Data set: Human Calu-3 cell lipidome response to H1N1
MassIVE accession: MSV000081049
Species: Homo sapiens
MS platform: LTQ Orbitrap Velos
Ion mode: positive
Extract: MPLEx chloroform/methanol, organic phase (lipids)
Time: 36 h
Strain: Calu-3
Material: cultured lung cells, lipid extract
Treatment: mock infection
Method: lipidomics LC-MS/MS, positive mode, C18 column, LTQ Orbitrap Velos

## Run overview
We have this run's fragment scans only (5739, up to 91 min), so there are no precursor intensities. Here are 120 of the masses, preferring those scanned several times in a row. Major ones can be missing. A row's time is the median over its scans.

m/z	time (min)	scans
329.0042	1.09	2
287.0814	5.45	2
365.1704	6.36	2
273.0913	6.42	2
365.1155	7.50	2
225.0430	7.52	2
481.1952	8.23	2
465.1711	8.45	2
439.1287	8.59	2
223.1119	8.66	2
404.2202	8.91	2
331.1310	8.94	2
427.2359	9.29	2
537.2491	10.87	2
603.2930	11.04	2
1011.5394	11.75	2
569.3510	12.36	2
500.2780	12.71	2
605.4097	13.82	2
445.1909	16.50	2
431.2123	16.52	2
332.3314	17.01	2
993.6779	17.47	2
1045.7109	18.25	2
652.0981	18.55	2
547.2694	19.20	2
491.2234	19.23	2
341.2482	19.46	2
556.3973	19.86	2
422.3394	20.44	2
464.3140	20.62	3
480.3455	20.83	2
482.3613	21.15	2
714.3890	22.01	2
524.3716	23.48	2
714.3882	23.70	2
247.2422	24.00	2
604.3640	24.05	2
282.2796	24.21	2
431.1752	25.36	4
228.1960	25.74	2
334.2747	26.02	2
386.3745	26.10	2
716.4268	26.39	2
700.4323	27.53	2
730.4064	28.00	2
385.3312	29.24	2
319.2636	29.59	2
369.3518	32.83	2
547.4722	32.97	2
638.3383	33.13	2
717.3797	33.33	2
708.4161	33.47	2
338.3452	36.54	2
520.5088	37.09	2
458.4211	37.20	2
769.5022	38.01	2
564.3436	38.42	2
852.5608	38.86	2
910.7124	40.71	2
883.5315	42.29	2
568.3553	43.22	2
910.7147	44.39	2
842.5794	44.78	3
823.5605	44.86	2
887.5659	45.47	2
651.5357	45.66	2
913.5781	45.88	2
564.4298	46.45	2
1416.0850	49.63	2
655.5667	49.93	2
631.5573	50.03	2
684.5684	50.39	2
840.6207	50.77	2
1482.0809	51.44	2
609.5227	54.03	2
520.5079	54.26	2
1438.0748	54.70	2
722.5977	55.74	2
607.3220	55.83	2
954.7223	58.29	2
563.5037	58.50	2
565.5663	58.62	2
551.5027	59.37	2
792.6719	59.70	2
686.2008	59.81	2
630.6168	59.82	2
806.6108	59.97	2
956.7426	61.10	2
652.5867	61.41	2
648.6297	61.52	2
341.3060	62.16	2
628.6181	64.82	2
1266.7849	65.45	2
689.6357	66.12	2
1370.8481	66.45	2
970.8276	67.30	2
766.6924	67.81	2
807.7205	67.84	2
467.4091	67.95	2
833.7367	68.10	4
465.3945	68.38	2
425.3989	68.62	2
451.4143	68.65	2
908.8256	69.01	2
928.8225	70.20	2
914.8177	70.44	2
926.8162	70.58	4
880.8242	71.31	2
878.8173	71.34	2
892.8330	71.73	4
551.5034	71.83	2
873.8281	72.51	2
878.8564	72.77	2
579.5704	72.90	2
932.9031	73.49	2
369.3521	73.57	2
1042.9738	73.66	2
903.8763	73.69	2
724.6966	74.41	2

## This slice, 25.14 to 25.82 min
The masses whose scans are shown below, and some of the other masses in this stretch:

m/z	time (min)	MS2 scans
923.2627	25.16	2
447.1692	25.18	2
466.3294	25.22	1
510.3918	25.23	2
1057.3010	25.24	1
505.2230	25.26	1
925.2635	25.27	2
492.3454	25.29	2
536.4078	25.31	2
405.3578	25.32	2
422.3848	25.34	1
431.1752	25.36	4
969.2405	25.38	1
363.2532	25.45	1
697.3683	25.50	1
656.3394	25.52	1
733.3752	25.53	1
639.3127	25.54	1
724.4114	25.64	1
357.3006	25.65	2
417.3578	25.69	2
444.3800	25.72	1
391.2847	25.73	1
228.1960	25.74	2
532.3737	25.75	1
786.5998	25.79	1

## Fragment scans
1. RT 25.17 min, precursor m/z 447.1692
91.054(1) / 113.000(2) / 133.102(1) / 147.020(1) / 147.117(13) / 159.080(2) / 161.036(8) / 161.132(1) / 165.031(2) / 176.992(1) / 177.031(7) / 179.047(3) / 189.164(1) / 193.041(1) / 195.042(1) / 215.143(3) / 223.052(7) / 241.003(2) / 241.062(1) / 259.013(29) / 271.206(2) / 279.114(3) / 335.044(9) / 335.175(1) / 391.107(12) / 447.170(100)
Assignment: Mass differences fit C4H8 to 391.107. Fragments with one fitting formula: 147.117 C11H15+. Ranked ion formulas (unconfirmed): C20H33O7P2+, score 0.14.

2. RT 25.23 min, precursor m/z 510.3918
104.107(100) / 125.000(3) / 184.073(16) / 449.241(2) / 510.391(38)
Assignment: Probably LPC O-18:0, C26H56NO6P, as [M+H]+.
Annotated peaks:
- m/z 104.107 C5H14NO+
- m/z 184.073 C5H15NO4P+
- m/z 510.391 precursor

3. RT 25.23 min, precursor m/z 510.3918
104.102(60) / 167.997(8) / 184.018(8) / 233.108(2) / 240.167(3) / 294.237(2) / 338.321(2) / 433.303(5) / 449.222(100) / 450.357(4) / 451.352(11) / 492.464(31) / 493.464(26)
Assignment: Tentative composition C26H57NO6P+. Much of the strong signal is not assigned to this ion.

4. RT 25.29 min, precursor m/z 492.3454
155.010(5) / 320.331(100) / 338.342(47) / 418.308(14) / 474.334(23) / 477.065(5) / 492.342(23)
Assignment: Composition C25H51NO6P+; not identified further. Possibly formed in the source.
Annotated peaks:
- m/z 155.010 C3H8O5P+
- m/z 320.331 C22H42N+
- m/z 338.342 C22H44NO+
- m/z 418.308 C22H45NO4P+ (loss of C3H6O2)
- m/z 474.334 C25H49NO5P+ (loss of H2O)
- m/z 492.342 precursor

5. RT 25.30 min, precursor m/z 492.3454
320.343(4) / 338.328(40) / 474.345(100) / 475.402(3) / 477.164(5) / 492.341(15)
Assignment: Composition C25H51NO6P+; not identified further. A better scan would help confirm this. Much of the strong signal is not assigned to this ion.

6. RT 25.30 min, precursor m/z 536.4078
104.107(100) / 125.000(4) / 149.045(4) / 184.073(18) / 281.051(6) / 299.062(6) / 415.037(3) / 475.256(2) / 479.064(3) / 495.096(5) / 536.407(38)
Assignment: Ion C28H59NO6P+, likely [M+H]+ of C28H58NO6P; structure open. Likely class: Glycerophospholipids.
Annotated peaks:
- m/z 104.107 C5H14NO+
- m/z 184.073 C5H15NO4P+
- m/z 536.407 precursor

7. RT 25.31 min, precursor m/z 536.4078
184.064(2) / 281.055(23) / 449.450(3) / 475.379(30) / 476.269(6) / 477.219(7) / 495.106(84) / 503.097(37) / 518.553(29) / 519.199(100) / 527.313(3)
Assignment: Composition C28H59NO6P+; not identified further. A better scan would help confirm this. Much of the strong signal is not assigned to this ion.

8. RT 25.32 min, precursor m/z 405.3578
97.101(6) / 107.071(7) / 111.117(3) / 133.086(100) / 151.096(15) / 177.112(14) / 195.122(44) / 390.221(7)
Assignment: [M+H]+ of C23H48O5; a weak lead is 2-[2-[2-(2-pentadecoxyethoxy)ethoxy]ethoxy]ethanol, CCCCCCCCCCCCCCCOCCOCCOCCOCCO or something close to it.
Annotated peaks:
- m/z 97.101 C7H13+
- m/z 107.071 C4H11O3+
- m/z 151.096 C6H15O4+
- m/z 195.122 C8H19O5+

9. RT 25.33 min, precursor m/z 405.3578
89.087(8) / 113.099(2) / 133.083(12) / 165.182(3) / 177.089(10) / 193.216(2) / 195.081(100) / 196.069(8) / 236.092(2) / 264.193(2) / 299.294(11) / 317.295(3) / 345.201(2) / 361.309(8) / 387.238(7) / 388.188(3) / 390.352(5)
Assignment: Composition C23H49O5+; not identified further. A better scan would help confirm this.

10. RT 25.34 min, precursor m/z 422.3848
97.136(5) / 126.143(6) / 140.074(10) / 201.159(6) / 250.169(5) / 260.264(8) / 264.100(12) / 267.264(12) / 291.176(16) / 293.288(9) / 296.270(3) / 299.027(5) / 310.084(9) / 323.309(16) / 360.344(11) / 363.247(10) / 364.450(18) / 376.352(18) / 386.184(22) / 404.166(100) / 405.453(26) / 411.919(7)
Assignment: Composition C23H52NO5+; not identified further. Another ion of the same compound would help confirm this.

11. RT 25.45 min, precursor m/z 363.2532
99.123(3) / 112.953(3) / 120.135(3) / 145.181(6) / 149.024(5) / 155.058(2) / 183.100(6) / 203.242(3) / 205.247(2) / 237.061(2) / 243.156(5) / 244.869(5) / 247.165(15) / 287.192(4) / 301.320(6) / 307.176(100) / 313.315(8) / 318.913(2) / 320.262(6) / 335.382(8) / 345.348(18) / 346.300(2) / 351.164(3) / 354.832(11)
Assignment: Tentative composition C22H35O4+. A better scan would help confirm this.

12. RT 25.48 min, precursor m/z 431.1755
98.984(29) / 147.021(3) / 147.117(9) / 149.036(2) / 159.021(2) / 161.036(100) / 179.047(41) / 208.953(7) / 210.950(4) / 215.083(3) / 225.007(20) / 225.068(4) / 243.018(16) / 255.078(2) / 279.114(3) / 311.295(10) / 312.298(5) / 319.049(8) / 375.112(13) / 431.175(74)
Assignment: Tentative composition C20H33O6P2+.
Possible structures for C20H32O6P2 [M+H]+ (probability):
- 0.18 COP1OCC2(CO1)COP(Oc1ccc(C(C)(C)C)cc1C(C)(C)C)OC2 (in silico)
- 0.82 other
Annotated peaks:
- m/z 147.117 C11H15+
- m/z 161.036 C6H10O3P+
- m/z 225.007 C6H11O5P2+
- m/z 225.068 C11H14O3P+
- m/z 243.018 C6H13O6P2+
- m/z 319.049 C12H17O6P2+
- m/z 375.112 C16H25O6P2+ (loss of C4H8)
- m/z 431.175 precursor

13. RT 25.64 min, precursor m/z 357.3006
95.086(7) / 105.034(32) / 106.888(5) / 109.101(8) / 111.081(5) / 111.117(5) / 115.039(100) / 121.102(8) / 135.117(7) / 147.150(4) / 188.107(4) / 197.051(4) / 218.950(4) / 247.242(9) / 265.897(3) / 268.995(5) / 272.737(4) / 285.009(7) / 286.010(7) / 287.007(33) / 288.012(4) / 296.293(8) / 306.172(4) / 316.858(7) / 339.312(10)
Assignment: Ion C21H41O4+, likely [M+H]+ of C21H40O4; structure open.
Annotated peaks:
- m/z 95.086 C7H11+
- m/z 105.034 C7H5O+
- m/z 109.101 C8H13+
- m/z 111.081 C7H11O+
- m/z 111.117 C8H15+
- m/z 115.039 C5H7O3+
- m/z 121.102 C9H13+
- m/z 135.117 C10H15+
- m/z 247.242 C18H31+

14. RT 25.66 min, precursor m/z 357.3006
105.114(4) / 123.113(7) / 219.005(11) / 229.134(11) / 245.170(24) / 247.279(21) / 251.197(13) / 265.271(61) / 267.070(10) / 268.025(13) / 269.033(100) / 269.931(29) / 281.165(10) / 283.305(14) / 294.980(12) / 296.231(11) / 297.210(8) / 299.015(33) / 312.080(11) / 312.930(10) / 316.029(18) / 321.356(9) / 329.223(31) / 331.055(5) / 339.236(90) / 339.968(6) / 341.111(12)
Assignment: Composition C21H41O4+; not identified further. A better scan would help confirm this. Much of the strong signal is not assigned to this ion.

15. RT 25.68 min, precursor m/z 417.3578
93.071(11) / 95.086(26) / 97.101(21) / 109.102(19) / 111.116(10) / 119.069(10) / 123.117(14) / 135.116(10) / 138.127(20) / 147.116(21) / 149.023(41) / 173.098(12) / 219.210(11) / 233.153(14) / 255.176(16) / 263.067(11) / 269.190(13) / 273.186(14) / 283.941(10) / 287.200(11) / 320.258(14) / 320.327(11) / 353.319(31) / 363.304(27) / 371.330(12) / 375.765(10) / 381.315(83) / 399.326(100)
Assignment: Fragments with one fitting formula: 147.116 C11H15+, 135.116 C10H15+, 123.117 C9H15+, 111.116 C8H15+, 109.102 C8H13+, 97.101 C7H13+, 95.086 C7H11+.

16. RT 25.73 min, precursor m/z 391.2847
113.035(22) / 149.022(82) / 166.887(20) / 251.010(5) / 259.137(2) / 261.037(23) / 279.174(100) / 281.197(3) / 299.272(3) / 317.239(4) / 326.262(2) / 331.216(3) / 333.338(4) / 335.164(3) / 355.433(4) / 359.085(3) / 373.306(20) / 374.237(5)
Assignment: Tentative composition C24H39O4+. Much of the strong signal is not assigned to this ion.

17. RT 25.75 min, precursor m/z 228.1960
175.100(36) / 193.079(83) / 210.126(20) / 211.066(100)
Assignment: Tentative composition C13H26NO2+. Much of the strong signal is not assigned to this ion.

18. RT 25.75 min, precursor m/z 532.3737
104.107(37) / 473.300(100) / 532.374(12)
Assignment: Probably PC O-18:0, C26H56NO6P, as [M+Na]+.
Annotated peaks:
- m/z 104.107 C5H14NO+
- m/z 473.300 C23H47NaO6P+ (loss of C3H9N)
- m/z 532.374 precursor

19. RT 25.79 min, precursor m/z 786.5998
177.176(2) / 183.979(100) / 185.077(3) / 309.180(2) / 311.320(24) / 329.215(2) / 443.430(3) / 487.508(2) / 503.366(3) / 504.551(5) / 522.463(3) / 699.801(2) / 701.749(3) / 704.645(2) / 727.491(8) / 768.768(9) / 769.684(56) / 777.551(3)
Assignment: Tentative composition C44H85NO8P+. A better scan would help confirm this.
Annotated peaks:
- m/z 504.551 C35H70N+

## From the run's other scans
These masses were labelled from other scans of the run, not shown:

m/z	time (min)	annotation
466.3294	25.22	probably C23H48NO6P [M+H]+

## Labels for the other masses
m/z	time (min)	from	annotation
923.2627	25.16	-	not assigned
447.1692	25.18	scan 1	not assigned
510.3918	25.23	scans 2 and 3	likely LPC O-18:0, C26H56NO6P [M+H]+
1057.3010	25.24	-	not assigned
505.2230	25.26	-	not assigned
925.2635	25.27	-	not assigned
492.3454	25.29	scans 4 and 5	C25H51NO6P+
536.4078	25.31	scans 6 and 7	probably C28H58NO6P [M+H]+
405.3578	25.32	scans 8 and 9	tentatively 2-[2-[2-(2-pentadecoxyethoxy)ethoxy]ethoxy]ethanol or an isomer, C23H48O5 [M+H]+, usually a lab contaminant
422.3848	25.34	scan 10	probably C23H52NO5+
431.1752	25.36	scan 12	tentatively C20H33O6P2+
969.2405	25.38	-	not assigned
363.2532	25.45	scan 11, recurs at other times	tentatively C22H35O4+ (perhaps background, or a peak's tail)
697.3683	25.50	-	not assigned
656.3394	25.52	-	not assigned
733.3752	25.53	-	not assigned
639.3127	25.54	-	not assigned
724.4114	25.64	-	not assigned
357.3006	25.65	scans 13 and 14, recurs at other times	probably C21H40O4 [M+H]+ (perhaps background, or a peak's tail)
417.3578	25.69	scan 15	not assigned
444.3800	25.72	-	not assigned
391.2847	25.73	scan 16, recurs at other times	tentatively C24H39O4+ (the spectrum may be mixed) (perhaps background, or a peak's tail)
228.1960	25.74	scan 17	tentatively C13H26NO2+ (the spectrum may be mixed)
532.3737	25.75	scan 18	likely PC O-18:0, C26H56NO6P [M+Na]+
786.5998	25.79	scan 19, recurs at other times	tentatively C44H85NO8P+ (perhaps background, or a peak's tail)